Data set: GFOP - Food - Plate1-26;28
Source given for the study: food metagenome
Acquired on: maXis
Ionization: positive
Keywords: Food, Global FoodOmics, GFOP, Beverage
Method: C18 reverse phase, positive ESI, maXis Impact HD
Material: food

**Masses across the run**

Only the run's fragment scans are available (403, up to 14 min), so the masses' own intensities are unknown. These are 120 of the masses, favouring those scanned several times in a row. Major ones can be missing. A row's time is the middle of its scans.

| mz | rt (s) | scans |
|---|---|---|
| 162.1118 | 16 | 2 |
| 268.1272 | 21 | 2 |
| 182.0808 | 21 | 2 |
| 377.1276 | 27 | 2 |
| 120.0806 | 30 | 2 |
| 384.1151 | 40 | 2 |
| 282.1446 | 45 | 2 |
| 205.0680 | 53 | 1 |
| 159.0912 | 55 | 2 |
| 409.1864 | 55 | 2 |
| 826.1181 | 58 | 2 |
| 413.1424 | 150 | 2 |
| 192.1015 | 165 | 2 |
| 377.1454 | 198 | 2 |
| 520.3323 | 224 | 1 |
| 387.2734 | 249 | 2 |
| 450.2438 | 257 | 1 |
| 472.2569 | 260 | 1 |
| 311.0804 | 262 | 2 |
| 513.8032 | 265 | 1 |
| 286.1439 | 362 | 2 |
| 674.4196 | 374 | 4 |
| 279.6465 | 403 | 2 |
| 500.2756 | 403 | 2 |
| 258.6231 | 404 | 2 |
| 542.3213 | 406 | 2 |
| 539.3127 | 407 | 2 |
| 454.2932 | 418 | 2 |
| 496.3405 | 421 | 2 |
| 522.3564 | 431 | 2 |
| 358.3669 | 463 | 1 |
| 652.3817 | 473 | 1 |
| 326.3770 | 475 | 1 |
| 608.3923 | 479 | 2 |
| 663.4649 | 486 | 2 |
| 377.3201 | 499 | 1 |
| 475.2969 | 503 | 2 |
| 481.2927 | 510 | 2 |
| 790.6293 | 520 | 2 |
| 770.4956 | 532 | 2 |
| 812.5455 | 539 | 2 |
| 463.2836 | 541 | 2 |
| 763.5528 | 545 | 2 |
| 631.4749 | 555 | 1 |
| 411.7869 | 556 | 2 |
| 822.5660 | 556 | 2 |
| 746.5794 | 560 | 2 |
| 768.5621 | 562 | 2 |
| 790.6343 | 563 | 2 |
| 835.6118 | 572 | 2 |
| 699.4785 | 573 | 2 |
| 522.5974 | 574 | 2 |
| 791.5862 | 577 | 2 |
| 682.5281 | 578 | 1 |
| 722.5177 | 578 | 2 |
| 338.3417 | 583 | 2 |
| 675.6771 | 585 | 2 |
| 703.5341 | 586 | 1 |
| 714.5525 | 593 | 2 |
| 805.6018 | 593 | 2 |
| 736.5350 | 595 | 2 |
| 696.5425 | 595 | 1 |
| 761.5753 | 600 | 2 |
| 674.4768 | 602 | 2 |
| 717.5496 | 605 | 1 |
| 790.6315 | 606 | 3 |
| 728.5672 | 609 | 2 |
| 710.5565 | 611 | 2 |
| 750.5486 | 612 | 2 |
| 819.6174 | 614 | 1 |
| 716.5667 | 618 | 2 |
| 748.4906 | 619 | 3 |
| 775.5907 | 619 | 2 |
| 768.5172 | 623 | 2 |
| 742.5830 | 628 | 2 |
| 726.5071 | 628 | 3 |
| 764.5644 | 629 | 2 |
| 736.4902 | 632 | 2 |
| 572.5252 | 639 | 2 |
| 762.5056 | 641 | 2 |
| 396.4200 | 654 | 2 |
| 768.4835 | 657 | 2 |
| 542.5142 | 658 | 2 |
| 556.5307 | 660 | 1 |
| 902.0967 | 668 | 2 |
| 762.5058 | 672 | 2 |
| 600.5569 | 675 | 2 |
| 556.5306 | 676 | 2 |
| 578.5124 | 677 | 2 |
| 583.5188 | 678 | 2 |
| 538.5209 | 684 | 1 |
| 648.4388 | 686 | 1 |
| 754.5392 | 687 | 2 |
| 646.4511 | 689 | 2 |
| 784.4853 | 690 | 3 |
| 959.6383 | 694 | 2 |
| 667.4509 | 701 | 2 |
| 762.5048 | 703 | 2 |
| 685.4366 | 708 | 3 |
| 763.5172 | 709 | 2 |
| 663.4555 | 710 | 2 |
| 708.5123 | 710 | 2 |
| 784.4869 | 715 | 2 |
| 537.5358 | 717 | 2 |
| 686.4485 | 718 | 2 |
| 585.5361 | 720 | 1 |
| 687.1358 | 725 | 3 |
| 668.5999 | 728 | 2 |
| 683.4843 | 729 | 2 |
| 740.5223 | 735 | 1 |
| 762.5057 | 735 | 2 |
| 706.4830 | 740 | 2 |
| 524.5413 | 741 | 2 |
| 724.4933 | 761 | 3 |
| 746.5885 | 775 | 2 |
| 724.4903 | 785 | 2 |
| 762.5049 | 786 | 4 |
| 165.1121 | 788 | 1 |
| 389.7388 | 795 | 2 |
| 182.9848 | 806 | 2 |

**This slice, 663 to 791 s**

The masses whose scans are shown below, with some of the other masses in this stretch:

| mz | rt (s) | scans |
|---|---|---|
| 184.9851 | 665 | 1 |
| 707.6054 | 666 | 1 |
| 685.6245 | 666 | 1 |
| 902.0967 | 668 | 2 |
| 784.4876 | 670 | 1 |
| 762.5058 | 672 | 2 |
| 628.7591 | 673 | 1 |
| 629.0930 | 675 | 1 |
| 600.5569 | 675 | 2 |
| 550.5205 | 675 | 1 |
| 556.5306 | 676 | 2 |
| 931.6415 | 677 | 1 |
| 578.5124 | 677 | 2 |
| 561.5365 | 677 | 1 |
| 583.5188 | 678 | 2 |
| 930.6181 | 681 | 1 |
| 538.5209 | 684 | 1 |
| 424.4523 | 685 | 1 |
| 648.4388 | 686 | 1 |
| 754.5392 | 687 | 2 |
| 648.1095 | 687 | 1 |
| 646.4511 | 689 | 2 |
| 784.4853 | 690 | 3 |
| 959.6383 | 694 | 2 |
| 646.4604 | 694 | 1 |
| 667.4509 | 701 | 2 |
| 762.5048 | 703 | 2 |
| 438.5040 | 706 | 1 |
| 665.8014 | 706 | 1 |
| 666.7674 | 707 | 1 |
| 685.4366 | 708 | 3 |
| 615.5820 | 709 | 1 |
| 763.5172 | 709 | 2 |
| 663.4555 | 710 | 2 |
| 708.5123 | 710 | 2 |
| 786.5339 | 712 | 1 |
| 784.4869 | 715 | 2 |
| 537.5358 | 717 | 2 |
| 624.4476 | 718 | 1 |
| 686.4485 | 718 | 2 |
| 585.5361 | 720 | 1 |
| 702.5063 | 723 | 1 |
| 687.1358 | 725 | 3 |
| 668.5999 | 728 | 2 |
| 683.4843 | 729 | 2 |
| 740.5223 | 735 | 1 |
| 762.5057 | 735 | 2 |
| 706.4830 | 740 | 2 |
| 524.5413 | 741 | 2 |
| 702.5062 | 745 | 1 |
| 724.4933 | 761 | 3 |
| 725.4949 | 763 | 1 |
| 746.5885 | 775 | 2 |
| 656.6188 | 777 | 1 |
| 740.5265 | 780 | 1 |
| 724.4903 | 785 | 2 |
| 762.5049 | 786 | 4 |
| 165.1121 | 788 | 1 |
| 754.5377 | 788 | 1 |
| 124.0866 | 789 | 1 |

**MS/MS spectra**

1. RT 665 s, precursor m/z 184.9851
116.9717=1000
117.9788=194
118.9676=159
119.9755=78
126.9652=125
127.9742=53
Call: Likely inorganic or metal-containing ion. (p = 0.80)

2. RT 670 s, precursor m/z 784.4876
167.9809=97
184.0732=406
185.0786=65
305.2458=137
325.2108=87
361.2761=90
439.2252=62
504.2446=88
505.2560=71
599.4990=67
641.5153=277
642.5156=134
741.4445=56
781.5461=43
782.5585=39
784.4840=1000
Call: Precursor ion composition C45H71NO8P+; no structure assigned.
Peak assignments: 784.4840 precursor; 741.4445 C43H66O8P+ (C2H5N lost); 599.4990 C39H67O4+; 439.2252 C23H36O6P+; 361.2761 C26H35N+•; 305.2458 C20H33O2+; 184.0732 C5H15NO4P+

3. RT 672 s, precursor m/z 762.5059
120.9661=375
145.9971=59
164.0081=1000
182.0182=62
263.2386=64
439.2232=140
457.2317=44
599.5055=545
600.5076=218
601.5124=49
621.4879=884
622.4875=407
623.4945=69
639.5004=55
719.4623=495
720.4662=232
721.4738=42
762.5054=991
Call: C41H74NNaO8P+; most likely C41H74NO8P as [M+Na]+. No structure assigned. (p = 0.95). Likely class: Glycerophospholipids.
Peak assignments: 762.5054 precursor; 721.4738 C39H71NaO8P+ (C2H3N lost); 719.4623 C39H69NaO8P+ (C2H5N lost); 599.5055 C39H67O4+; 182.0182 C2H10NNaO5P+; 164.0081 C2H8NNaO4P+; 145.9971 C2H6NNaO3P+

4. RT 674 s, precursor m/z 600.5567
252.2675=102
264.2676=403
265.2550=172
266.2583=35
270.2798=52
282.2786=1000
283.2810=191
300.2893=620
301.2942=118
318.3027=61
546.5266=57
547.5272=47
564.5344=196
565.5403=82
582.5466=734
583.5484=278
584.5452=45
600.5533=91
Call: Ion formula C36H74NO5+; adduct and structure open. (p = 1.00).
Peak assignments: 600.5533 precursor; 582.5466 C36H72NO4+ (H2O lost); 564.5344 C36H70NO3+ (2 H2O lost); 546.5266 C36H68NO2+ (3 H2O lost); 300.2893 C18H38NO2+; 282.2786 C18H36NO+; 270.2798 C17H36NO+; 264.2676 C18H34N+; 252.2675 C17H34N+

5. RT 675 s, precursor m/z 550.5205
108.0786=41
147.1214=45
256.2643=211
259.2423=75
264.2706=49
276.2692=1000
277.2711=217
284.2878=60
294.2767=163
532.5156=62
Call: Tentatively the lipid Cer 35:2;O2 (C35H67NO3, [M+H]+). (p = 0.51).
Peak assignments: 294.2767 C19H36NO+; 276.2692 C19H34N+; 259.2423 C19H31+; 256.2643 C16H34NO+

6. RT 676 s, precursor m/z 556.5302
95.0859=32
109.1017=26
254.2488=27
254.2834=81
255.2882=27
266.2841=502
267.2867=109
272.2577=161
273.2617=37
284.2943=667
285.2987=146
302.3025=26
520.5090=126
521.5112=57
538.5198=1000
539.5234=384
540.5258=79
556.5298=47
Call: Likely the lipid Cer 34:0;O3 (C34H69NO4, [M+H]+). (p = 0.87).
Peak assignments: 556.5298 precursor; 538.5198 C34H68NO3+ (H2O lost); 520.5090 C34H66NO2+ (2 H2O lost); 284.2943 C18H38NO+; 272.2577 C16H34NO2+; 266.2841 C18H36N+; 254.2834 C17H36N+

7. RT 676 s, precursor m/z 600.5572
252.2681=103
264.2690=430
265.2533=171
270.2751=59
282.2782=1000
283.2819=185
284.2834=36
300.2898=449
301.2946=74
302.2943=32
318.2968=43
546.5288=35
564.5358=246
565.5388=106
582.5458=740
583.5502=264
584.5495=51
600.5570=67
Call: C36H74NO5+; most likely C36H73NO5 as [M+H]+. No structure assigned. (p = 0.98).
Peak assignments: 600.5570 precursor; 582.5458 C36H72NO4+ (H2O lost); 564.5358 C36H70NO3+ (2 H2O lost); 300.2898 C18H38NO2+; 282.2782 C18H36NO+; 265.2533 C18H33O+; 264.2690 C18H34N+; 252.2681 C17H34N+

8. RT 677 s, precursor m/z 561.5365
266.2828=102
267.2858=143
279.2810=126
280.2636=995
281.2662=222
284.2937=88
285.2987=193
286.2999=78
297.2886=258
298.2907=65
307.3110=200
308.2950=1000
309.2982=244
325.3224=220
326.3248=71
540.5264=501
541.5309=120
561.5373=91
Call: C36H69N2O2+; most likely C36H68N2O2 as [M+H]+. No structure assigned. (p = 0.93). Likely class: Fatty Acyls.
Peak assignments: 561.5373 precursor; 325.3224 C20H41N2O+; 308.2950 C20H38NO+; 307.3110 C20H39N2+; 297.2886 C18H37N2O+; 284.2937 C18H38NO+; 280.2636 C18H34NO+; 266.2828 C18H36N+
Candidates for C36H68N2O2 [M+H]+, with the chance of each: 0.20 CCCCCCC=CCCCCCCCC(=O)NCCNC(=O)CCCCCCCC=CCCCCCCCC (in silico); 0.80 other

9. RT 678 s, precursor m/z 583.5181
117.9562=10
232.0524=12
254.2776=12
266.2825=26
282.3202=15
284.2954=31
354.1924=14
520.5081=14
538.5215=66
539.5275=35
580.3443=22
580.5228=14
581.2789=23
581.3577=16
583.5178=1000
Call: Comes out with scan 8, and the two masses fit one molecule, C36H68N2O2, as [M+H]+ there and [M+Na]+ here. So this ion is probably C36H68N2NaO2+.
Peak assignments: 583.5178 precursor; 539.5275 C35H68N2Na+ (CO2 lost); 284.2954 C18H38NO+; 266.2825 C18H36N+

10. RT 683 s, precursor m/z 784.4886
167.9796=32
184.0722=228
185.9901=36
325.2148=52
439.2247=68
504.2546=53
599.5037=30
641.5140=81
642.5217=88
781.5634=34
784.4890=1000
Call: The ion is best explained as C45H71NO8P+.
Peak assignments: 784.4890 precursor; 642.5217 C44H68NO2+; 641.5140 C41H69O5+; 599.5037 C39H67O4+; 439.2247 C23H36O6P+; 184.0722 C5H15NO4P+

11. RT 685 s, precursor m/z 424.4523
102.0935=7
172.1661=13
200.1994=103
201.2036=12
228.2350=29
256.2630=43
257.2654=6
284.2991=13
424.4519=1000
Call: C28H58NO+; most likely C28H57NO as [M+H]+. No structure assigned. A better scan would help confirm this. (p = 0.73).
Peak assignments: 424.4519 precursor; 256.2630 C16H34NO+; 200.1994 C12H26NO+
Candidates for C28H57NO [M+H]+, with the chance of each: 0.29 N-hexadecyldodecanamide, CCCCCCCCCCCCCCCCNC(=O)CCCCCCCCCCC; 0.10 N-dodecylhexadecanamide, CCCCCCCCCCCCCCCC(=O)NCCCCCCCCCCCC; 0.07 N-tetradecyltetradecanamide, CCCCCCCCCCCCCCNC(=O)CCCCCCCCCCCCC; 0.03 N,N-dioctyldodecanamide, CCCCCCCCCCCC(=O)N(CCCCCCCC)CCCCCCCC; 0.51 other

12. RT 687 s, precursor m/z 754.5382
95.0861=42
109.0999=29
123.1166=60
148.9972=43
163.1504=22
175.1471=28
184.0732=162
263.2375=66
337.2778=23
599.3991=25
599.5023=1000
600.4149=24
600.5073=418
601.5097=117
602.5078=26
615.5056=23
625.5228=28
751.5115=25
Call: C42H77NO8P+; most likely C42H76NO8P as [M+H]+. No structure assigned. (p = 0.97). Likely class: Glycerophospholipids.
Peak assignments: 599.5023 C39H67O4+; 263.2375 C18H31O+; 184.0732 C5H15NO4P+; 123.1166 C9H15+; 95.0861 C7H11+

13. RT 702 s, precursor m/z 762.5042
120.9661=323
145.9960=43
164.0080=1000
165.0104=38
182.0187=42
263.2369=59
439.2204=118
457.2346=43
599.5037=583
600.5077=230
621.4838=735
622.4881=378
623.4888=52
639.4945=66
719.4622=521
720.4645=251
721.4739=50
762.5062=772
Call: C41H74NNaO8P+; most likely C41H74NO8P as [M+Na]+. No structure assigned. (p = 0.95). Likely class: Glycerophospholipids.
Peak assignments: 762.5062 precursor; 721.4739 C39H71NaO8P+ (C2H3N lost); 719.4622 C39H69NaO8P+ (C2H5N lost); 621.4838 C39H66NaO4+; 439.2204 C21H37NaO6P+; 263.2369 C18H31O+; 182.0187 C2H10NNaO5P+; 164.0080 C2H8NNaO4P+

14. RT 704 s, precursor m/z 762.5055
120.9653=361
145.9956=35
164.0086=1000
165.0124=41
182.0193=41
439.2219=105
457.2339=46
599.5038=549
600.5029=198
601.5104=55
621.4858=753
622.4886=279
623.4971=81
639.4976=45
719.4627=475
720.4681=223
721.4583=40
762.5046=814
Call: C41H74NNaO8P+; most likely C41H74NO8P as [M+Na]+. No structure assigned. (p = 0.95). Likely class: Glycerophospholipids.
Peak assignments: 762.5046 precursor; 719.4627 C39H69NaO8P+ (C2H5N lost); 182.0193 C2H10NNaO5P+; 164.0086 C2H8NNaO4P+

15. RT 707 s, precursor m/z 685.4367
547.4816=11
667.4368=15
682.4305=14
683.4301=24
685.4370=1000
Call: Ion formula C42H63NaO4P+; adduct and structure open. Another ion of the same compound would help confirm this.

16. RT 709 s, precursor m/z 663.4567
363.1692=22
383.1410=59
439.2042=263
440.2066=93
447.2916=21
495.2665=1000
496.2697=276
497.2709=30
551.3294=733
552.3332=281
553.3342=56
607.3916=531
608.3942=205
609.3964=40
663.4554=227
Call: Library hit: Tris(2,4-di-tert-butylphenyl)phosphate; C42H63O4P; [M+H]+; CC(C)(C)c1ccc(OP(=O)(Oc2ccc(C(C)(C)C)cc2C(C)(C)C)Oc2ccc(C(C)(C)C)cc2C(C)(C)C)c(C(C)(C)C)c1. Compound class: Organic acids and derivatives / Organic phosphoric acids and derivatives.
Peak assignments: 663.4554 precursor; 607.3916 C38H56O4P+ (C4H8 lost); 551.3294 C34H48O4P+; 495.2665 C30H40O4P+; 439.2042 C26H32O4P+; 383.1410 C22H24O4P+

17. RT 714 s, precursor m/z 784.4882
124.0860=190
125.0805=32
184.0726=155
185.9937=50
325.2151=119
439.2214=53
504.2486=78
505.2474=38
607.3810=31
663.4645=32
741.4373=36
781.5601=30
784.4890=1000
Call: Formula only (level 4): ion C45H71NO8P+; adduct uncertain.
Peak assignments: 784.4890 precursor; 741.4373 C42H64NO8P+•; 607.3810 C37H54NO4P+•; 504.2486 C27H39NO6P+; 439.2214 C23H36O6P+; 185.9937 C6H5NO4P+; 184.0726 C5H15NO4P+

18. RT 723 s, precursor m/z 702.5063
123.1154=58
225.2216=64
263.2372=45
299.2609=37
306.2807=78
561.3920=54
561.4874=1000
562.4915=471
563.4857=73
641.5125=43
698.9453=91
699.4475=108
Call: Fragments are those of a phosphatidylethanolamine. Mass fits PE 33:2, C38H72NO8P, as [M+H]+.
Peak assignments: 561.4874 C36H65O4+; 561.3920 C30H58O7P+; 263.2372 C18H31O+; 225.2216 C15H29O+

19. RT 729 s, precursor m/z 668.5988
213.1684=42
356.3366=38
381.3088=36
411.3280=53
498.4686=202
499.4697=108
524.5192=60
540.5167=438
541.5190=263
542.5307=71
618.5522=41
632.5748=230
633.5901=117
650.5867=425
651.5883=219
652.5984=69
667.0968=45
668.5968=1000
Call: Likely inorganic or metal-containing ion. (p = 0.80)

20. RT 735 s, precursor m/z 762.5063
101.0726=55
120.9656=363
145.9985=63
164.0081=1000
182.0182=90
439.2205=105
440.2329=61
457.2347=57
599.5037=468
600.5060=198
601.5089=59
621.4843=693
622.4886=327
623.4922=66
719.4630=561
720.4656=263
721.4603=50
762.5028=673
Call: C41H74NNaO8P+; most likely C41H74NO8P as [M+Na]+. No structure assigned. (p = 0.95). Likely class: Glycerophospholipids.
Peak assignments: 762.5028 precursor; 719.4630 C39H69NaO8P+ (C2H5N lost); 457.2347 C23H38O7P+; 439.2205 C21H37NaO6P+; 182.0182 C2H10NNaO5P+; 164.0081 C2H8NNaO4P+; 145.9985 C2H6NNaO3P+

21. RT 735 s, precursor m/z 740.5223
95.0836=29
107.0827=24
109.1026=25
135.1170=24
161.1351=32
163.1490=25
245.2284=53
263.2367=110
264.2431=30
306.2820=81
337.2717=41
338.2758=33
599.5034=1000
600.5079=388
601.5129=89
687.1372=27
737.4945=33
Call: Elutes with scan 20, and the two masses fit one molecule, C41H74NO8P, as [M+Na]+ there and [M+H]+ here. PE 36:4, C41H74NO8P, [M+H]+; phosphatidylethanolamine by its class-specific fragments.
Peak assignments: 599.5034 C39H67O4+; 337.2717 C21H37O3+; 263.2367 C18H31O+

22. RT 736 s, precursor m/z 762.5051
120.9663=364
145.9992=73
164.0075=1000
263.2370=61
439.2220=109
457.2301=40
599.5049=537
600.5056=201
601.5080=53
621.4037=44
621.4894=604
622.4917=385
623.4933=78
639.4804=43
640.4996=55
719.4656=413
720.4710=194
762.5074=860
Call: Appears at about the same time as scan 21, and together they fit one molecule, C41H74NO8P, as [M+H]+ there and [M+Na]+ here. The ion is then C41H74NNaO8P+.
Peak assignments: 762.5074 precursor; 719.4656 C39H69NaO8P+ (C2H5N lost); 621.4037 C39H58O4P+; 599.5049 C39H67O4+; 263.2370 C18H31O+; 164.0075 C2H8NNaO4P+; 145.9992 C4H5NO3P+

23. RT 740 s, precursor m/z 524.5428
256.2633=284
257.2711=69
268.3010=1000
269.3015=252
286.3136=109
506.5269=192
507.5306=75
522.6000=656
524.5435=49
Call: C34H70NO2+; most likely C34H69NO2 as [M+H]+. No structure assigned. (p = 0.99).
Peak assignments: 524.5435 precursor; 506.5269 C34H68NO+ (H2O lost); 268.3010 C18H38N+; 256.2633 C16H34NO+

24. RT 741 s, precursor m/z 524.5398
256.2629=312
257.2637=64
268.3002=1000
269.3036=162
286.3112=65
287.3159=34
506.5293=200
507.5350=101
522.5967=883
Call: C34H70NO2+; most likely C34H69NO2 as [M+H]+. No structure assigned. (p = 0.99).
Peak assignments: 506.5293 C34H68NO+ (H2O lost); 286.3112 C18H40NO+; 268.3002 C18H38N+; 256.2629 C16H34NO+

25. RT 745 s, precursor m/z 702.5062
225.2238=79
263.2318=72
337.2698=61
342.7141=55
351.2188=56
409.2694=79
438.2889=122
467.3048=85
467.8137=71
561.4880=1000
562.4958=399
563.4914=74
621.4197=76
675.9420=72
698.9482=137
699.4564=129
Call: phosphatidylethanolamine; PE 33:2; C38H72NO8P; [M+H]+. Sum composition; the individual chains are not resolved.
Peak assignments: 562.4958 C32H69NO4P+; 561.4880 C36H65O4+; 438.2889 C25H43O4P+•; 409.2694 C20H42O6P+

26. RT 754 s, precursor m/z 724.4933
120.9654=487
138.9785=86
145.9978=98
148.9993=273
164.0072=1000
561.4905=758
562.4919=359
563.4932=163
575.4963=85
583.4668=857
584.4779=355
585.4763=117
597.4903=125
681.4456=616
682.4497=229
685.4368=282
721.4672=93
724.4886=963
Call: C38H72NNaO8P+; most likely C38H72NO8P as [M+Na]+. No structure assigned. (p = 0.97). Likely class: Glycerophospholipids.
Peak assignments: 724.4886 precursor; 681.4456 C36H67NaO8P+ (C2H5N lost); 583.4668 C36H64NaO4+; 164.0072 C2H8NNaO4P+; 145.9978 C2H6NNaO3P+; 138.9785 C2H4O5P+

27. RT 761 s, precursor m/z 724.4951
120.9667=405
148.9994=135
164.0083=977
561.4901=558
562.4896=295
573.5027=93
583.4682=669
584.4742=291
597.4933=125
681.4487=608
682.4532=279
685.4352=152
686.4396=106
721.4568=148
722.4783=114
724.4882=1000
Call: C38H72NNaO8P+; most likely C38H72NO8P as [M+Na]+. No structure assigned. (p = 0.97). Likely class: Glycerophospholipids.
Peak assignments: 724.4882 precursor; 681.4487 C36H67NaO8P+ (C2H5N lost); 583.4682 C36H64NaO4+; 561.4901 C36H65O4+; 164.0083 C2H8NNaO4P+

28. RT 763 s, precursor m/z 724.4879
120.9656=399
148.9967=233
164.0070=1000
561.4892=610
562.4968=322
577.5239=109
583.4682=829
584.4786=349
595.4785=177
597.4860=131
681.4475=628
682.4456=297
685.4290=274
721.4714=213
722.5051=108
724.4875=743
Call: C38H72NNaO8P+; most likely C38H72NO8P as [M+Na]+. No structure assigned. (p = 0.96). Likely class: Glycerophospholipids.
Peak assignments: 724.4875 precursor; 681.4475 C36H67NaO8P+ (C2H5N lost); 595.4785 C34H69NaO4P+; 583.4682 C36H64NaO4+; 561.4892 C36H65O4+; 164.0070 C2H8NNaO4P+; 148.9967 C2H7NaO4P+

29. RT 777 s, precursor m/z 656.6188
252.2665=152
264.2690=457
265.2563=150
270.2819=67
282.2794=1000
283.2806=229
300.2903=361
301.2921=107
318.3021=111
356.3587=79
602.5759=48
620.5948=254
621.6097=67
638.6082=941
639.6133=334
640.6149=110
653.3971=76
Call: Tentatively the lipid Cer 40:0;O4 (C40H81NO5, [M+H]+). (p = 0.54).
Peak assignments: 638.6082 C40H80NO4+ (H2O lost); 620.5948 C40H78NO3+ (2 H2O lost); 300.2903 C18H38NO2+; 282.2794 C18H36NO+; 264.2690 C18H34N+; 252.2665 C17H34N+

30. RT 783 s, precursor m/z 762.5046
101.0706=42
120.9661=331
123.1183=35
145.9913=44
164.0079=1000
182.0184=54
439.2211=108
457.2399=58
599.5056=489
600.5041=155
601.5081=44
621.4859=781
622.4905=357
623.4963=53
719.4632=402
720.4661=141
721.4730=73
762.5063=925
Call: C41H74NNaO8P+; most likely C41H74NO8P as [M+Na]+. No structure assigned. (p = 0.95). Likely class: Glycerophospholipids.
Peak assignments: 762.5063 precursor; 721.4730 C39H71NaO8P+ (C2H3N lost); 719.4632 C39H69NaO8P+ (C2H5N lost); 599.5056 C39H67O4+; 182.0184 C2H10NNaO5P+; 164.0079 C2H8NNaO4P+

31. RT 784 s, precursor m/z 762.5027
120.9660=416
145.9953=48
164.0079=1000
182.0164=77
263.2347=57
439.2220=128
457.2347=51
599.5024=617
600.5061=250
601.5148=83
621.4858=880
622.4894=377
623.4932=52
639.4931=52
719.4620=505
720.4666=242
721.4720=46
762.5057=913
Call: C41H74NNaO8P+; most likely C41H74NO8P as [M+Na]+. No structure assigned. (p = 0.95). Likely class: Glycerophospholipids.
Peak assignments: 762.5057 precursor; 719.4620 C39H69NaO8P+ (C2H5N lost); 263.2347 C16H32NaO+; 164.0079 C2H8NNaO4P+

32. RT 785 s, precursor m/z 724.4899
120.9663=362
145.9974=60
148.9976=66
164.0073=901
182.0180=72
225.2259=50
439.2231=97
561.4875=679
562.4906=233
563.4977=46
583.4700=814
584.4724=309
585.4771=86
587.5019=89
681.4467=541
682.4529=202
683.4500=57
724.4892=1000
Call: C38H72NNaO8P+; most likely C38H72NO8P as [M+Na]+. No structure assigned. (p = 0.97). Likely class: Glycerophospholipids.
Peak assignments: 724.4892 precursor; 681.4467 C36H67NaO8P+ (C2H5N lost); 587.5019 C36H68NaO4+; 439.2231 C21H37NaO6P+; 182.0180 C2H10NNaO5P+; 164.0073 C2H8NNaO4P+; 148.9976 C2H7NaO4P+; 145.9974 C2H6NNaO3P+

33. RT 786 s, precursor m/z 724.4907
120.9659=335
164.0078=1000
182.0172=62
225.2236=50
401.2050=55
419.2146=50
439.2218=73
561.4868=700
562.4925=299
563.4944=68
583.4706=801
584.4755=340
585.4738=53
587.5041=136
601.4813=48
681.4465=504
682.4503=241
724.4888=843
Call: C38H72NNaO8P+; most likely C38H72NO8P as [M+Na]+. No structure assigned. (p = 0.97). Likely class: Glycerophospholipids.
Peak assignments: 724.4888 precursor; 681.4465 C36H67NaO8P+ (C2H5N lost); 601.4813 C36H66NaO5+; 439.2218 C21H37NaO6P+; 419.2146 C18H37NaO7P+; 401.2050 C18H35NaO6P+; 164.0078 C2H8NNaO4P+

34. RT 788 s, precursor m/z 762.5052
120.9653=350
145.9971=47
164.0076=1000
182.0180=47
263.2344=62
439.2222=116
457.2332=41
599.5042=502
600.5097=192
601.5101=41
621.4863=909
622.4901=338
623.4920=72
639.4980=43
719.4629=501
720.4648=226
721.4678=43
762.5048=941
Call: C41H74NNaO8P+; most likely C41H74NO8P as [M+Na]+. No structure assigned. (p = 0.95). Likely class: Glycerophospholipids.
Peak assignments: 762.5048 precursor; 719.4629 C39H69NaO8P+ (C2H5N lost); 599.5042 C39H67O4+; 263.2344 C16H32NaO+; 182.0180 C2H10NNaO5P+; 164.0076 C2H8NNaO4P+; 145.9971 C2H6NNaO3P+

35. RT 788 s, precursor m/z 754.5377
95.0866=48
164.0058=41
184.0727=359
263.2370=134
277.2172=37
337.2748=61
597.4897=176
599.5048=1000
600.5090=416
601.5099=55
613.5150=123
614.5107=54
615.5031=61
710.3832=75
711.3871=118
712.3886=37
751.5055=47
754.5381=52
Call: Ion formula C42H77NO8P+; adduct and structure open. (p = 0.98). Likely class: Glycerophospholipids.
Peak assignments: 754.5381 precursor; 613.5150 C40H69O4+; 599.5048 C39H67O4+; 597.4897 C39H65O4+; 337.2748 C21H37O3+; 263.2370 C18H31O+; 184.0727 C5H15NO4P+

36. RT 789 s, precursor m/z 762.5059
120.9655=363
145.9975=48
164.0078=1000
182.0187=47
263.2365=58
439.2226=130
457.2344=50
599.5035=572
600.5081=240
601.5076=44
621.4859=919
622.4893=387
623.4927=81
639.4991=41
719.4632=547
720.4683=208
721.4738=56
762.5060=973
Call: C41H74NNaO8P+; most likely C41H74NO8P as [M+Na]+. No structure assigned. (p = 0.95). Likely class: Glycerophospholipids.
Peak assignments: 762.5060 precursor; 719.4632 C39H69NaO8P+ (C2H5N lost); 263.2365 C18H31O+; 182.0187 C2H10NNaO5P+; 164.0078 C2H8NNaO4P+; 145.9975 C2H6NNaO3P+

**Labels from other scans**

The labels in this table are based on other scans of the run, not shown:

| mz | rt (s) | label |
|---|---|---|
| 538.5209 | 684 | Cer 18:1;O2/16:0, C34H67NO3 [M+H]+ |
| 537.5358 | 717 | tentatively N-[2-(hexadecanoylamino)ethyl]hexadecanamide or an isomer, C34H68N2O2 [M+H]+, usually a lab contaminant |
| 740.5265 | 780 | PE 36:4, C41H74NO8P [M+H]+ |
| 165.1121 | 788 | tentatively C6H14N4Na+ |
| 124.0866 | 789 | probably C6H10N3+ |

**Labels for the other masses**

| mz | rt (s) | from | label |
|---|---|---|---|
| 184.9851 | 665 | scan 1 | probably an inorganic or metal-containing ion |
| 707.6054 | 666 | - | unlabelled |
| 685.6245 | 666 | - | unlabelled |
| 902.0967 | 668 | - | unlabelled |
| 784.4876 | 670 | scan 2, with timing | C45H71NO8P+, though it may just be [M+2Na-H]+ of the molecule that gives 762.5058 (C41H74NO8P) |
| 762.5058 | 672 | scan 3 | probably C41H74NO8P [M+Na]+ |
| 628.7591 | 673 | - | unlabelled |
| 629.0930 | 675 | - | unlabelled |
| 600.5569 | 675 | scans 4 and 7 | probably C36H73NO5 [M+H]+ |
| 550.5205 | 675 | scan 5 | tentatively Cer 35:2;O2, C35H67NO3 [M+H]+ |
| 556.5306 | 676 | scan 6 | likely Cer 34:0;O3, C34H69NO4 [M+H]+ |
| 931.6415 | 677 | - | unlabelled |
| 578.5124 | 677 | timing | probably [M+Na]+ of the molecule that gives 556.5306 (likely Cer 34:0;O3) |
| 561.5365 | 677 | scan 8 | probably C36H68N2O2 [M+H]+ |
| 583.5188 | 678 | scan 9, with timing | probably [M+Na]+ of the molecule that gives 561.5365 (C36H68N2O2) |
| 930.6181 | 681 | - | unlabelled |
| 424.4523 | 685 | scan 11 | probably C28H57NO [M+H]+ |
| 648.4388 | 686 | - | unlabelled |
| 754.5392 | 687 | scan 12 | probably C42H76NO8P [M+H]+ |
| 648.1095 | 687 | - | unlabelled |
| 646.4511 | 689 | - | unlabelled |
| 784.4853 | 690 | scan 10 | C45H71NO8P+ |
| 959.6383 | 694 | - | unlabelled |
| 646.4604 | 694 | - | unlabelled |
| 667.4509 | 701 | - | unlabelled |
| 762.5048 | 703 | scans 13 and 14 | probably C41H74NO8P [M+Na]+ |
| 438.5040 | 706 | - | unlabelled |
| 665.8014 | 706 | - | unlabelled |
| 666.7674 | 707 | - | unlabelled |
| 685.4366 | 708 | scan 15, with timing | probably [M+Na]+ of the molecule that gives 663.4555 (putatively Tris(2,4-di-tert-butylphenyl)phosphate), usually a lab contaminant |
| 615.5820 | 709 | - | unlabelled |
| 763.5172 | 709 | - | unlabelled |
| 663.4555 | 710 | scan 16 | putatively Tris(2,4-di-tert-butylphenyl)phosphate, C42H63O4P [M+H]+, usually a lab contaminant |
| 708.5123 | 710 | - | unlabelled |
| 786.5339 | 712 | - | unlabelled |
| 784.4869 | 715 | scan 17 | C45H71NO8P+ |
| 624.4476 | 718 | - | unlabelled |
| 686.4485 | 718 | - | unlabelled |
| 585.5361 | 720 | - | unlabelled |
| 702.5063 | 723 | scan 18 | PE 33:2, C38H72NO8P [M+H]+ |
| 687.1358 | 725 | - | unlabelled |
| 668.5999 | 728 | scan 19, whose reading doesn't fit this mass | unlabelled |
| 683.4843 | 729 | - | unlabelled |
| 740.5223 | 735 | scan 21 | PE 36:4, C41H74NO8P [M+H]+ |
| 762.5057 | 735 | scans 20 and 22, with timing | probably [M+Na]+ of the molecule that gives 740.5223 (PE 36:4) |
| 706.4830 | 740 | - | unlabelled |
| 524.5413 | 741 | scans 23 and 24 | probably C34H69NO2 [M+H]+ |
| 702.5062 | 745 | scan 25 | PE 33:2, C38H72NO8P [M+H]+ |
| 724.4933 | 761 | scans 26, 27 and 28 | probably C38H72NO8P [M+Na]+ |
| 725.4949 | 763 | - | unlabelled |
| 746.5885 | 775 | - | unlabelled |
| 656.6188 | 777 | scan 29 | tentatively Cer 40:0;O4, C40H81NO5 [M+H]+ |
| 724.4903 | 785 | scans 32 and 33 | probably C38H72NO8P [M+Na]+ |
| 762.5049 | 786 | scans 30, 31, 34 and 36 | probably C41H74NO8P [M+Na]+ |
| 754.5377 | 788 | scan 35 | C42H77NO8P+ |

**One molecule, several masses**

- At 676 s, 2 masses probably come from one molecule, likely Cer 34:0;O3 (C34H69NO4): 556.5306 [M+H]+ and 578.5124 [M+Na]+.
- At 677 s, 2 masses probably come from one molecule, C36H68N2O2: 561.5365 [M+H]+ and 583.5188 [M+Na]+.
- At 710 s, 2 masses probably come from one molecule, putatively Tris(2,4-di-tert-butylphenyl)phosphate (C42H63O4P), usually a lab contaminant: 663.4555 [M+H]+ and 685.4366 [M+Na]+.
- At 735 s, 2 masses probably come from one molecule, PE 36:4 (C41H74NO8P): 740.5223 [M+H]+ and 762.5057 [M+Na]+.